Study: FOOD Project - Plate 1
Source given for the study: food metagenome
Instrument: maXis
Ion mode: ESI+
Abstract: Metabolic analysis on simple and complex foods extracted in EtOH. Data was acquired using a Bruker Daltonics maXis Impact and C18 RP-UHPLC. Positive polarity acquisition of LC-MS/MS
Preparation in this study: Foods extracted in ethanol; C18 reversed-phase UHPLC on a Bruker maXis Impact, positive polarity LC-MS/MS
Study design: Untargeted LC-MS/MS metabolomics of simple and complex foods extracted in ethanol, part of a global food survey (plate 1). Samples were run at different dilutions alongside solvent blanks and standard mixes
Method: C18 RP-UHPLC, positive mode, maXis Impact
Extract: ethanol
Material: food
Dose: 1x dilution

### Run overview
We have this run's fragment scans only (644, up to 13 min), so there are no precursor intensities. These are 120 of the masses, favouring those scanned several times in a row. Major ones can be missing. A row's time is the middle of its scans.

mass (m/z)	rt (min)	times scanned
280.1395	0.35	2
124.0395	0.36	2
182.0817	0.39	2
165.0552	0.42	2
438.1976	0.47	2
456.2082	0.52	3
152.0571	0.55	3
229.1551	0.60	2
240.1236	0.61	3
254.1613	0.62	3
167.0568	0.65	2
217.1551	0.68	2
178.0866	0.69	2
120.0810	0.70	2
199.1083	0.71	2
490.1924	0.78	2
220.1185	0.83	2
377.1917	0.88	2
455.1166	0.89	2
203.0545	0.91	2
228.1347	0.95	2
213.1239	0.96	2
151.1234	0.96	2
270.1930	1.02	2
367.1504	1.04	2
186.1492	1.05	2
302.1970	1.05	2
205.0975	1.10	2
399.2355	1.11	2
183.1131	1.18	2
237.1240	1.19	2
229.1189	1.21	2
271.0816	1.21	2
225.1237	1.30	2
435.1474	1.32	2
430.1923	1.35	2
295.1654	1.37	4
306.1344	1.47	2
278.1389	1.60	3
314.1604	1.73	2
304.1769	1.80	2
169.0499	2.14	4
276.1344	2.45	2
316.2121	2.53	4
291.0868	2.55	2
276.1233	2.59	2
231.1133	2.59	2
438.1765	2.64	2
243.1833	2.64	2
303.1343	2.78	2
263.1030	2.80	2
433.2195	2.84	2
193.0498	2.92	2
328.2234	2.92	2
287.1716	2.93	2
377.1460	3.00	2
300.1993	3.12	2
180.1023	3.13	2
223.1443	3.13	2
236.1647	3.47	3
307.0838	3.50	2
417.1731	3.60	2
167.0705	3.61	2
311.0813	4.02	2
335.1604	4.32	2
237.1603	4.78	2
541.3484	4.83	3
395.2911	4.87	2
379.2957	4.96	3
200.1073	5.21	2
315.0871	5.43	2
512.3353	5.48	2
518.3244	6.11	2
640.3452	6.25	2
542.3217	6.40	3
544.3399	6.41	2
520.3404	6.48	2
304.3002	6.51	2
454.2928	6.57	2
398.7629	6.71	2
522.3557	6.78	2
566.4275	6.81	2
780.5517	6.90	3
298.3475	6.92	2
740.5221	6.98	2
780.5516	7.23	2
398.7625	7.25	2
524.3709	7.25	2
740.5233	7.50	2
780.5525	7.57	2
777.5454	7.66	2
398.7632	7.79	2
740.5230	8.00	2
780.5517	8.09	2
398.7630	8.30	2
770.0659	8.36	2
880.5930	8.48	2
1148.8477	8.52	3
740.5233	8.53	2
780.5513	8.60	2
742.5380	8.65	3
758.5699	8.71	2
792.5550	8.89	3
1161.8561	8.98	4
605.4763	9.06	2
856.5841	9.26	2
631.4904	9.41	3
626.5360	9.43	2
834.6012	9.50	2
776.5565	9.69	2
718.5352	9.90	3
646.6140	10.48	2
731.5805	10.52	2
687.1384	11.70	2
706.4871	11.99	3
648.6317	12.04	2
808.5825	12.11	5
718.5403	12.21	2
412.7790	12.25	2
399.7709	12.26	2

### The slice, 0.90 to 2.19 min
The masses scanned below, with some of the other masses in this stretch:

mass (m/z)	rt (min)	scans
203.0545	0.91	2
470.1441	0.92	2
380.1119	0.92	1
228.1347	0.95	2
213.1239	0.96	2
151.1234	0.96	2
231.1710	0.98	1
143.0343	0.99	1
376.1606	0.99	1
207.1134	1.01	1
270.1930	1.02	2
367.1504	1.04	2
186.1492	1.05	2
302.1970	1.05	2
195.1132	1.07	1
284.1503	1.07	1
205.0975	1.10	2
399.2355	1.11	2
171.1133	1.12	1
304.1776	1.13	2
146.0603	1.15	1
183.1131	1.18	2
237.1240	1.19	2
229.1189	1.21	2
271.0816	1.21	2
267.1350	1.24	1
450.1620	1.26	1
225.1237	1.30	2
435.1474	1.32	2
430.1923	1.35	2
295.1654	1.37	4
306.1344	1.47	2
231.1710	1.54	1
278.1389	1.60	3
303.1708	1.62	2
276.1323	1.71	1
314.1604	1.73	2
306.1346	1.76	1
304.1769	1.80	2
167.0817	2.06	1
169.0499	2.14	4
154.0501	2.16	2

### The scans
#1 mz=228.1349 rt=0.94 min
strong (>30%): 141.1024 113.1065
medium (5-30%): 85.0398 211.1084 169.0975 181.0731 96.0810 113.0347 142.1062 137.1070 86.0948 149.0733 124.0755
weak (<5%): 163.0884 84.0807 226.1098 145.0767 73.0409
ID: Ion C10H18N3O3+, likely [M+H]+ of C10H17N3O3; structure open. Confidence 0.93. Class: Carboxylic acids and derivatives.
Annotated peaks: 211.1084 C10H15N2O3+ loss of NH3 | 181.0731 C9H11NO3+• | 169.0975 C8H13N2O2+ loss of C2H5NO | 145.0767 C9H9N2+ | 141.1024 C7H13N2O+ loss of C3H5NO2 | 137.1070 C8H13N2+ loss of C2H5NO3 | 124.0755 C7H10NO+ | 113.1065 C6H13N2+ | 113.0347 C4H5N2O2+ | 96.0810 C6H10N+ | 85.0398 C3H5N2O+ | 84.0807 C5H10N+
Structure candidates for C10H17N3O3 [M+H]+, most likely first: 0.38 Cordycedipeptide A, CCC(C)C1NC(=O)C(CC(N)=O)NC1=O | 0.18 CC(C)CC1NC(=O)C(CC(N)=O)NC1=O | 0.44 something else

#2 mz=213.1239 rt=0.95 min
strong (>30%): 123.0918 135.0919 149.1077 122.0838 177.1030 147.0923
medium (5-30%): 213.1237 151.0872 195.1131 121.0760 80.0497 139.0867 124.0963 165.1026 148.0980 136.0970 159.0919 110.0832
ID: Ion C10H17N2O3+, likely [M+H]+ of C10H16N2O3; structure open. Confidence 0.99. Class: Diazines.
Annotated peaks: 213.1237 C10H17N2O3+ (precursor) | 195.1131 C10H15N2O2+ loss of H2O | 177.1030 C10H13N2O+ loss of 2 H2O | 165.1026 C9H13N2O+ loss of CH4O2 | 159.0919 C10H11N2+ loss of 3 H2O | 151.0872 C8H11N2O+ loss of C2H6O2 | 149.1077 C9H13N2+ loss of CH2O2 + H2O | 147.0923 C9H11N2+ | 139.0867 C7H11N2O+ loss of C3H6O2 | 135.0919 C8H11N2+ loss of C2H6O3 | 123.0918 C7H11N2+ loss of C3H6O3 | 122.0838 C7H10N2+• | 121.0760 C7H9N2+ loss of C3H8O3 | 80.0497 C5H6N+
Structure candidates for C10H16N2O3 [M+H]+, most likely first: 0.13 4-(5,6-dimethylpyrazin-2-yl)butane-1,2,3-triol, Cc1ncc(CC(O)C(O)CO)nc1C | 0.06 Cc1cnc(C)c(CC(O)C(O)CO)n1 (in silico) | 0.03 Cc1cnc(CC(O)C(O)CO)c(C)n1 (in silico) | 0.78 something else

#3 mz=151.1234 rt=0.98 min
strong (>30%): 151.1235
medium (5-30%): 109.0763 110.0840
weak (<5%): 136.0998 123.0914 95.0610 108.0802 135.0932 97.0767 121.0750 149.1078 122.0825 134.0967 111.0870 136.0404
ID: Ion formula C9H15N2+; adduct and structure open. Confidence 0.99.
Annotated peaks: 151.1235 C9H15N2+ (precursor) | 136.0998 C8H12N2+• | 134.0967 C9H12N+ loss of NH3 | 123.0914 C7H11N2+ loss of C2H4 | 109.0763 C6H9N2+ loss of C3H6 | 108.0802 C7H10N+ loss of C2H5N | 97.0767 C5H9N2+ loss of C4H6 | 95.0610 C5H7N2+ loss of C4H8

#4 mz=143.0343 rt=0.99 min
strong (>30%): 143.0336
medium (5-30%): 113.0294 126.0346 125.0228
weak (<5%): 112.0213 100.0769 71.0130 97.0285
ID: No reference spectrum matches. No formula scored well. Neutral losses: H2O to 125.0228, CH2O2 to 97.0285. Fragments with one fitting formula: 97.0285 C5H5O2+, 71.0130 C3H3O2+.

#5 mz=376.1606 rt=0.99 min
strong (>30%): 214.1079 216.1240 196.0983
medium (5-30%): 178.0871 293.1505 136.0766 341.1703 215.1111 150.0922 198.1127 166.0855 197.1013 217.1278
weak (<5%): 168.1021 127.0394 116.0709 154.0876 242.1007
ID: Ion C16H26NO9+, likely [M+H]+ of C16H25NO9; structure open. Confidence 0.90.
Annotated peaks: 216.1240 C10H18NO4+ | 214.1079 C10H16NO4+ | 198.1127 C10H16NO3+ | 178.0871 C10H12NO2+ | 168.1021 C9H14NO2+ | 166.0855 C9H12NO2+ | 150.0922 C9H12NO+ | 136.0766 C8H10NO+

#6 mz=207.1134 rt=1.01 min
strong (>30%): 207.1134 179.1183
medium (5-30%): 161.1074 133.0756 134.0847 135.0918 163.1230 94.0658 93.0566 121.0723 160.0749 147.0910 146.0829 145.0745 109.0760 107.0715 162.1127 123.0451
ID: Ion C11H15N2O2+, likely [M+H]+ of C11H14N2O2; structure open. Confidence 0.95.
Annotated peaks: 207.1134 C11H15N2O2+ (precursor) | 179.1183 C10H15N2O+ loss of CO | 163.1230 C10H15N2+ loss of CO2 | 161.1074 C10H13N2+ loss of CH2O2 | 160.0749 C10H10NO+ loss of CH5NO | 147.0910 C9H11N2+ loss of C2H4O2 | 135.0918 C8H11N2+ loss of C3H4O2 | 134.0847 C8H10N2+• | 133.0756 C8H9N2+ loss of C3H6O2 | 123.0451 C7H7O2+ loss of C4H8N2 | 109.0760 C6H9N2+ loss of C5H6O2 | 94.0658 C6H8N+ | 93.0566 C6H7N+•

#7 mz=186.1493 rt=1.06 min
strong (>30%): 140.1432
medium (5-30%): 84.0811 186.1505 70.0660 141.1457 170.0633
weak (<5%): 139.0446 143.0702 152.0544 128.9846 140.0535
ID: Ion C10H20NO2+, likely [M+H]+ of C10H19NO2; structure open. Confidence 0.97. Class: Carboxylic acids and derivatives.
Annotated peaks: 186.1505 C10H20NO2+ (precursor) | 140.1432 C9H18N+ loss of CH2O2 | 84.0811 C5H10N+ | 70.0660 C4H8N+

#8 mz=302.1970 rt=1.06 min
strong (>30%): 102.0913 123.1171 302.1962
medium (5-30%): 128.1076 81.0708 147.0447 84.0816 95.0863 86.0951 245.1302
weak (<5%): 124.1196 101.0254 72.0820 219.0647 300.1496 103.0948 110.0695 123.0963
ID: Ion C15H28NO5+, likely [M+H]+ of C15H27NO5; structure open. Confidence 0.95.
Annotated peaks: 302.1962 C15H28NO5+ (precursor) | 147.0447 C9H7O2+ | 128.1076 C7H14NO+ | 123.1171 C9H15+ | 102.0913 C5H12NO+ | 95.0863 C7H11+ | 84.0816 C5H10N+ | 81.0708 C6H9+
Structure candidates for C15H27NO5 [M+H]+, most likely first: 0.61 CC1(C)CC(OC(=O)CCC(=O)O)CC(C)(C)N1CCO | 0.05 CC1(C)CC(O)CC(C)(C)N1CCOC(=O)CCC(=O)O | 0.04 CCON1C(C)(C)CC(OC(=O)CCC(=O)O)CC1(C)C | 0.03 CC(O)N1C(C)(C)CC(OC(=O)CCC(=O)O)CC1(C)C | 0.27 something else

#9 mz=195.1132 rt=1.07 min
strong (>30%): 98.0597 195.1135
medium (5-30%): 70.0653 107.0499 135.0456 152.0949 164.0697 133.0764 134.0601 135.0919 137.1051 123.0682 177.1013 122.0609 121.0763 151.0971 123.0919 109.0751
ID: Ion formula C10H15N2O2+; adduct and structure open. Confidence 0.97.
Annotated peaks: 195.1135 C10H15N2O2+ (precursor) | 152.0949 C8H12N2O+• | 135.0919 C8H11N2+ loss of C2H4O2 | 134.0601 C8H8NO+ loss of C2H7NO | 133.0764 C8H9N2+ loss of C2H6O2 | 123.0919 C7H11N2+ loss of C3H4O2 | 122.0609 C7H8NO+ loss of C3H7NO | 121.0763 C7H9N2+ loss of C3H6O2 | 107.0499 C7H7O+ loss of C3H8N2O | 98.0597 C5H8NO+ loss of C5H7NO | 70.0653 C4H8N+

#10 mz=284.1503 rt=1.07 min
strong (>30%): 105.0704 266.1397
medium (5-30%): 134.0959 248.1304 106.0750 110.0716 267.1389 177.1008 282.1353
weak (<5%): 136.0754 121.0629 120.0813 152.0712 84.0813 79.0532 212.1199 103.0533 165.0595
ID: Ion C14H22NO5+, likely [M+H]+ of C14H21NO5; structure open. Confidence 0.96.
Annotated peaks: 266.1397 C14H20NO4+ loss of H2O | 152.0712 C8H10NO2+ | 136.0754 C8H10NO+ | 134.0959 C9H12N+ | 120.0813 C8H10N+ | 105.0704 C8H9+ | 84.0813 C5H10N+

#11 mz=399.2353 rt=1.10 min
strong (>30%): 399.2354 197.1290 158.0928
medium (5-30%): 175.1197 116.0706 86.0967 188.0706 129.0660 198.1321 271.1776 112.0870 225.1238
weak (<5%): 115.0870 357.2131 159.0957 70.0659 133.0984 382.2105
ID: Ion C17H31N6O5+, likely [M+H]+ of C17H30N6O5; structure open. Confidence 0.96. Class: Polypeptides.
Annotated peaks: 399.2354 C17H31N6O5+ (precursor) | 382.2105 C17H28N5O5+ loss of NH3 | 357.2131 C16H29N4O5+ loss of CH2N2 | 271.1776 C12H23N4O3+ | 225.1238 C11H17N2O3+ | 197.1290 C10H17N2O2+ | 188.0706 C11H10NO2+ | 175.1197 C6H15N4O2+ | 158.0928 C6H12N3O2+ | 129.0660 C5H9N2O2+ | 116.0706 C5H10NO2+ | 115.0870 C5H11N2O+ | 112.0870 C5H10N3+ | 86.0967 C5H12N+ | 70.0659 C4H8N+
Structure candidates for C17H30N6O5 [M+H]+, most likely first: 0.45 CC(C)CC(NC(=O)C1CCC(=O)N1)C(=O)NC(CCCN=C(N)N)C(=O)O | 0.12 Pyroglutamylisoleucylarginine, CCC(C)C(NC(=O)C1CCC(=O)N1)C(=O)NC(CCCN=C(N)N)C(=O)O | 0.43 something else

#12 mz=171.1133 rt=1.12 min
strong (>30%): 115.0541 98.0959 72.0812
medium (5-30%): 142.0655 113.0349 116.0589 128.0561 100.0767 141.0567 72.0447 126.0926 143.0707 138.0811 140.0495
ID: Tentative composition C8H15N2O2+.

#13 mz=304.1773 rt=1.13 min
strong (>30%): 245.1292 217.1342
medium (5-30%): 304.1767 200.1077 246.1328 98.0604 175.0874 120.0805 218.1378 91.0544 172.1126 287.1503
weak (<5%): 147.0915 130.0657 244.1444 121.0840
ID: [M+H]+ of C15H21N5O2; a weak lead is N=C(N)NCCCC1NC(=O)C(Cc2ccccc2)NC1=O or something close to it. Confidence 0.61. Class: Carboxylic acids and derivatives.
Annotated peaks: 304.1767 C15H22N5O2+ (precursor) | 287.1503 C15H19N4O2+ loss of NH3 | 245.1292 C14H17N2O2+ loss of CH5N3 | 217.1342 C13H17N2O+ loss of C2H5N3O | 200.1077 C13H14NO+ | 175.0874 C10H11N2O+ | 172.1126 C12H14N+ | 120.0805 C8H10N+ | 98.0604 C5H8NO+ | 91.0544 C7H7+

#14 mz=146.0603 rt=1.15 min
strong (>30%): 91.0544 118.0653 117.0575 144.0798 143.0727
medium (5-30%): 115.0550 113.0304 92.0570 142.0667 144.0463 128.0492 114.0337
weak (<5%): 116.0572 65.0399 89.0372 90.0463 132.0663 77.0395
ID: Ion formula C9H8NO+; adduct and structure open. May be an in-source fragment. Confidence 1.00.
Annotated peaks: 128.0492 C9H6N+ loss of H2O | 118.0653 C8H8N+ loss of CO | 117.0575 C8H7N+• | 91.0544 C7H7+ loss of C2HNO

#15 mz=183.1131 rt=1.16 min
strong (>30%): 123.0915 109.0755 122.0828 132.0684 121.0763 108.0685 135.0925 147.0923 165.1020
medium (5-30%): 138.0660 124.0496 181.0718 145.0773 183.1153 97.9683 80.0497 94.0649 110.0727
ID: Ion formula C9H15N2O2+; adduct and structure open. May be an in-source fragment. Confidence 0.99.
Annotated peaks: 165.1020 C9H13N2O+ loss of H2O | 147.0923 C9H11N2+ loss of 2 H2O | 135.0925 C8H11N2+ loss of CH4O2 | 132.0684 C8H8N2+• | 123.0915 C7H11N2+ loss of C2H4O2 | 121.0763 C7H9N2+ loss of C2H6O2 | 109.0755 C6H9N2+ loss of C3H6O2 | 108.0685 C6H8N2+• | 94.0649 C6H8N+ loss of C3H7NO2 | 80.0497 C5H6N+

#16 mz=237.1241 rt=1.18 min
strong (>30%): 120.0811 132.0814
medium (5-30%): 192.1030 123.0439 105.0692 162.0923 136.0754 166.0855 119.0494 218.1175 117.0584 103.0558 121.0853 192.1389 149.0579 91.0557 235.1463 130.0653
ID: Ion C12H17N2O3+, likely [M+H]+ of C12H16N2O3; structure open. Confidence 0.77. Class: Carboxylic acids and derivatives.
Annotated peaks: 192.1030 C11H14NO2+ loss of CH3NO | 166.0855 C9H12NO2+ loss of C3H5NO | 162.0923 C10H12NO+ loss of C2H5NO2 | 136.0754 C8H10NO+ | 132.0814 C9H10N+ | 130.0653 C9H8N+ | 123.0439 C7H7O2+ | 120.0811 C8H10N+ | 119.0494 C8H7O+ | 105.0692 C8H9+

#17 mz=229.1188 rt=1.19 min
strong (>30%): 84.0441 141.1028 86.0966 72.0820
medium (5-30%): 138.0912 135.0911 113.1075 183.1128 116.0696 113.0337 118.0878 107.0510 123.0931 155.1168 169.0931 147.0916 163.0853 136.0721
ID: Ion formula C10H17N2O4+; adduct and structure open. Confidence 1.00. Class: Carboxylic acids and derivatives.
Annotated peaks: 183.1128 C9H15N2O2+ loss of CH2O2 | 147.0916 C9H11N2+ | 141.1028 C7H13N2O+ loss of C3H4O3 | 138.0912 C8H12NO+ loss of C2H5NO3 | 135.0911 C8H11N2+ loss of C2H6O4 | 113.1075 C6H13N2+ | 113.0337 C4H5N2O2+ | 86.0966 C5H12N+ | 84.0441 C4H6NO+
Structure candidates for C10H16N2O4 [M+H]+, most likely first: 0.29 Pyroglutamylvaline, CC(C)C(NC(=O)C1CCC(=O)N1)C(=O)O | 0.07 3-(3,6-dioxo-5-propan-2-ylpiperazin-2-yl)propanoic acid, CC(C)C1NC(=O)C(CCC(=O)O)NC1=O | 0.64 something else

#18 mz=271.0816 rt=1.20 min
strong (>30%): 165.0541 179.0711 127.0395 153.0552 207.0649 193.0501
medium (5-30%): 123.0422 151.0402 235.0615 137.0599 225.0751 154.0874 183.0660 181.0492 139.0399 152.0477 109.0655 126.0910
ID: Ion formula C12H15O7+; adduct and structure open. Confidence 1.00.
Annotated peaks: 235.0615 C12H11O5+ loss of 2 H2O | 225.0751 C11H13O5+ loss of CH2O2 | 207.0649 C11H11O4+ loss of CH2O2 + H2O | 193.0501 C10H9O4+ loss of C2H6O3 | 183.0660 C9H11O4+ loss of C3H4O3 | 181.0492 C9H9O4+ loss of C3H6O3 | 179.0711 C10H11O3+ loss of C2H4O4 | 165.0541 C9H9O3+ | 153.0552 C8H9O3+ | 152.0477 C8H8O3+• | 139.0399 C7H7O3+ | 137.0599 C8H9O2+ | 127.0395 C6H7O3+ | 109.0655 C7H9O+

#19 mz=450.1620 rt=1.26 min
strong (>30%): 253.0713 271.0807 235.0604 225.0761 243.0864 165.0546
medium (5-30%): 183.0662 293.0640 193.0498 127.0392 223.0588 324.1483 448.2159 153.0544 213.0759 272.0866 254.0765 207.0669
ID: Ion C18H28NO12+, likely [M+NH4]+ of C18H24O12; structure open. Confidence 0.94.
Annotated peaks: 271.0807 C12H15O7+ | 253.0713 C12H13O6+ | 243.0864 C11H15O6+ | 235.0604 C12H11O5+ | 225.0761 C11H13O5+ | 213.0759 C10H13O5+ | 193.0498 C10H9O4+ | 183.0662 C9H11O4+ | 165.0546 C9H9O3+ | 153.0544 C8H9O3+ | 127.0392 C6H7O3+

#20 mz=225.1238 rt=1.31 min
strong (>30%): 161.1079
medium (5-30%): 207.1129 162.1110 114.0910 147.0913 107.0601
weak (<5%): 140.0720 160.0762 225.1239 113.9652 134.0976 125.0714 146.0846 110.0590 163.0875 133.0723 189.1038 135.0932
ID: Ion C11H17N2O3+, likely [M+H]+ of C11H16N2O3; structure open. Confidence 0.96.
Annotated peaks: 225.1239 C11H17N2O3+ (precursor) | 207.1129 C11H15N2O2+ loss of H2O | 161.1079 C10H13N2+ loss of CH2O2 + H2O | 147.0913 C9H11N2+ loss of C2H6O3 | 114.0910 C6H12NO+ | 107.0601 C6H7N2+

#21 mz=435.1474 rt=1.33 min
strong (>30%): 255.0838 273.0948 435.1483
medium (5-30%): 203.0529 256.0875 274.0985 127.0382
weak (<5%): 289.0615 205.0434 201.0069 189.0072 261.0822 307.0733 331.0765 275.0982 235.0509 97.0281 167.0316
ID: Ion C16H28NaO12+, likely [M+Na]+ of C16H28O12; structure open. Confidence 0.96.
Annotated peaks: 435.1483 C16H28NaO12+ (precursor) | 273.0948 C10H18NaO7+ | 255.0838 C10H16NaO6+ | 203.0529 C6H12NaO6+ | 127.0382 C6H7O3+

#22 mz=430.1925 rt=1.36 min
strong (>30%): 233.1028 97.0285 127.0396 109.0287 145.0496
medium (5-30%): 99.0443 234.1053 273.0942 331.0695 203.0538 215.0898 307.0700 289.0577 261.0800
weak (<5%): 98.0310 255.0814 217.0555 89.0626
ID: Comes out with scan 21, and the two masses fit one molecule, C16H28O12, as [M+Na]+ there and [M+NH4]+ here. That would make the ion C16H32NO12+.
Annotated peaks: 233.1028 C10H17O6+ | 217.0555 C5H13O9+ | 145.0496 C6H9O4+ | 127.0396 C6H7O3+ | 109.0287 C6H5O2+ | 99.0443 C5H7O2+ | 97.0285 C5H5O2+
Structure candidates for C16H28O12 [M+NH4]+, most likely first: 0.12 CC(C)C(=O)OCC1OC(OC2OC(CO)C(O)C(O)C2O)C(O)C(O)C1O | 0.10 CC(C)C(=O)OC1C(OC2OC(CO)C(O)C(O)C2O)OC(CO)C(O)C1O | 0.08 CC(C)C(=O)OCC1(OC2OC(CO)C(O)C(O)C2O)OC(CO)C(O)C1O | 0.08 CC(C)C(=O)OC1C(CO)OC(OC2(CO)OC(CO)C(O)C2O)C(O)C1O | 0.08 CCCC(=O)OCC1OC(OC2(CO)OC(CO)C(O)C2O)C(O)C(O)C1O | 0.54 something else

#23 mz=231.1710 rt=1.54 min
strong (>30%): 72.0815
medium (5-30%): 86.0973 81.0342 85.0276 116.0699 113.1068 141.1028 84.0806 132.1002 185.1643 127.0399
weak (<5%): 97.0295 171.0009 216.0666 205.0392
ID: Ion C11H23N2O3+, likely [M+H]+ of C11H22N2O3; structure open. Confidence 0.92. Class: Carboxylic acids and derivatives.
Annotated peaks: 185.1643 C10H21N2O+ loss of CH2O2 | 141.1028 C7H13N2O+ loss of C4H10O2 | 127.0399 C6H7O3+ | 116.0699 C5H10NO2+ | 113.1068 C6H13N2+ | 97.0295 C5H5O2+ | 86.0973 C5H12N+ | 85.0276 C4H5O2+ | 84.0806 C5H10N+ | 81.0342 C5H5O+ | 72.0815 C4H10N+
Structure candidates for C11H22N2O3 [M+H]+, most likely first: 0.07 Valylleucine, CC(C)CC(NC(=O)C(N)C(C)C)C(=O)O | 0.07 ValylIsoleucine, CCC(C)C(NC(=O)C(N)C(C)C)C(=O)O | 0.86 something else

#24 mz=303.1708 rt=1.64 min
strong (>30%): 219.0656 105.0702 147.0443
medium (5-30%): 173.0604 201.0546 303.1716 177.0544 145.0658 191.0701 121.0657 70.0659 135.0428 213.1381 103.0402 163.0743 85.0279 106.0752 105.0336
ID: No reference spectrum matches. No formula scored well. Fragments with one fitting formula: 121.0657 C8H9O+, 105.0702 C8H9+, 85.0279 C4H5O2+, 70.0659 C4H8N+.

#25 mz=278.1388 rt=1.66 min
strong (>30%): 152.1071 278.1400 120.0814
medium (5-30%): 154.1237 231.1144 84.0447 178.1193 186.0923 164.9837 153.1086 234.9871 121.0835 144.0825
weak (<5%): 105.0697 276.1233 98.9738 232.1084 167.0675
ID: Ion formula C15H20NO4+; adduct and structure open. Confidence 0.97.
Annotated peaks: 278.1400 C15H20NO4+ (precursor) | 186.0923 C12H12NO+ loss of C3H8O3 | 154.1237 C9H16NO+ | 152.1071 C9H14NO+ | 120.0814 C8H10N+ | 105.0697 C8H9+ | 84.0447 C4H6NO+

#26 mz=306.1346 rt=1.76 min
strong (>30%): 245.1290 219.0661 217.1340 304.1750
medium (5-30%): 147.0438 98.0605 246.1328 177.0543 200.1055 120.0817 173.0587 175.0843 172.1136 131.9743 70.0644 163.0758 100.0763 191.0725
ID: Tentative composition C16H20NO5+. Confidence 0.54.
Annotated peaks: 219.0661 C12H11O4+ loss of C4H9NO | 191.0725 C14H9N+• | 177.0543 C10H9O3+ | 163.0758 C10H11O2+ | 147.0438 C9H7O2+ | 120.0817 C8H10N+ | 100.0763 C5H10NO+ | 98.0605 C5H8NO+ | 70.0644 C4H8N+
Structure candidates for C16H19NO5 [M+H]+, most likely first: 0.15 CCOC(=O)c1c(CN2CCOCC2)oc2ccc(O)cc12 | 0.85 something else

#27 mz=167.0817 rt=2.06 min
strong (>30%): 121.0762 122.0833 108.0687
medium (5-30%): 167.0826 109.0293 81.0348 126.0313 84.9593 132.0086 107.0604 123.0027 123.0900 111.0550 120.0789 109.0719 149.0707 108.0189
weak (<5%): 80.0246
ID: Ion C8H11N2O2+, likely [M+H]+ of C8H10N2O2; structure open. Confidence 0.95.
Annotated peaks: 167.0826 C8H11N2O2+ (precursor) | 149.0707 C8H9N2O+ loss of H2O | 122.0833 C7H10N2+• | 121.0762 C7H9N2+ loss of CH2O2 | 111.0550 C5H7N2O+ loss of C3H4O | 109.0293 C6H5O2+ loss of C2H6N2 | 108.0687 C6H8N2+• | 107.0604 C6H7N2+ loss of C2H4O2

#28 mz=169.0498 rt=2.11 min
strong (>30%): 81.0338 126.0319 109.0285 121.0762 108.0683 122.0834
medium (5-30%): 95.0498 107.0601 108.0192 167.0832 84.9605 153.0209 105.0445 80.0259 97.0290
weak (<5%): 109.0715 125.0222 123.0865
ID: Ion C8H9O4+, likely [M+H]+ of C8H8O4; structure open. Confidence 0.97. Class: Phenols.
Annotated peaks: 126.0319 C6H6O3+• | 109.0285 C6H5O2+ loss of C2H4O2 | 97.0290 C5H5O2+ loss of C3H4O2 | 95.0498 C6H7O+ loss of C2H2O3 | 81.0338 C5H5O+ loss of C3H4O3

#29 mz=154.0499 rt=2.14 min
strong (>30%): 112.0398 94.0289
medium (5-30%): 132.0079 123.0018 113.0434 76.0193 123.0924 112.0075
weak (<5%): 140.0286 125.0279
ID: Tentative composition C7H8NO3+. The call may need more than this one scan. Confidence 0.83.
Annotated peaks: 112.0398 C5H6NO2+ loss of C2H2O | 94.0289 C5H4NO+ loss of C2H4O2

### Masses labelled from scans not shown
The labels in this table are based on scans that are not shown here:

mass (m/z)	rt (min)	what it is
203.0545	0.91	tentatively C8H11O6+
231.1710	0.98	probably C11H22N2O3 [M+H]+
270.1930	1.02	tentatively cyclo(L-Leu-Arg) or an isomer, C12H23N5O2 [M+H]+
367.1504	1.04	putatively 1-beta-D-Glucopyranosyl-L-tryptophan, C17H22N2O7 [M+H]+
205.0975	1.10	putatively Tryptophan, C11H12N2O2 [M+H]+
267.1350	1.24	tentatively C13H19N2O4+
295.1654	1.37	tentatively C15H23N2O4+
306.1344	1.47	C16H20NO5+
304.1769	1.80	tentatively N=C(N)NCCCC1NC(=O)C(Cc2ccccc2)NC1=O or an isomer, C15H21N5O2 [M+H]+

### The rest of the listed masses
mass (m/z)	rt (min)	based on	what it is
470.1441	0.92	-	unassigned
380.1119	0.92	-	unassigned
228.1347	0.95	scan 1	probably C10H17N3O3 [M+H]+
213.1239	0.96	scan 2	probably C10H16N2O3 [M+H]+
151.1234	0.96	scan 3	C9H15N2+
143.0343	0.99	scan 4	unassigned
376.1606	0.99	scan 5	probably C16H25NO9 [M+H]+
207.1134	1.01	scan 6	probably C11H14N2O2 [M+H]+
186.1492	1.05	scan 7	probably C10H19NO2 [M+H]+
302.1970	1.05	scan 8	probably C15H27NO5 [M+H]+
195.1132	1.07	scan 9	C10H15N2O2+
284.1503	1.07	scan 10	probably C14H21NO5 [M+H]+
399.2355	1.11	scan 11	probably C17H30N6O5 [M+H]+
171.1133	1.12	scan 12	tentatively C8H15N2O2+
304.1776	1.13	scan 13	tentatively N=C(N)NCCCC1NC(=O)C(Cc2ccccc2)NC1=O or an isomer, C15H21N5O2 [M+H]+
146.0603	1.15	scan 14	C9H8NO+
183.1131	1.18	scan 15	C9H15N2O2+
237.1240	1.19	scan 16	probably C12H16N2O3 [M+H]+
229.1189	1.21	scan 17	C10H17N2O4+
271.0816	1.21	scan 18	C12H15O7+
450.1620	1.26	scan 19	probably C18H24O12 [M+NH4]+
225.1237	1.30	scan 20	probably C11H16N2O3 [M+H]+
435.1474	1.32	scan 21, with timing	probably [M+Na]+ of the molecule that gives 430.1923 (C16H28O12)
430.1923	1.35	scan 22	probably C16H28O12 [M+NH4]+
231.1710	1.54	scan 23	probably C11H22N2O3 [M+H]+
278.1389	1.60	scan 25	C15H20NO4+
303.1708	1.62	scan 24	unassigned
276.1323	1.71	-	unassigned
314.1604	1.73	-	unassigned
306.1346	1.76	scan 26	tentatively C16H20NO5+
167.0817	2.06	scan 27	probably C8H10N2O2 [M+H]+
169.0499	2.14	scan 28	probably C8H8O4 [M+H]+
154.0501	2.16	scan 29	tentatively C7H8NO3+

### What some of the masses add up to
- At 1.35 min, 2 masses probably come from one molecule, C16H28O12: 430.1923 [M+NH4]+ and 435.1474 [M+Na]+.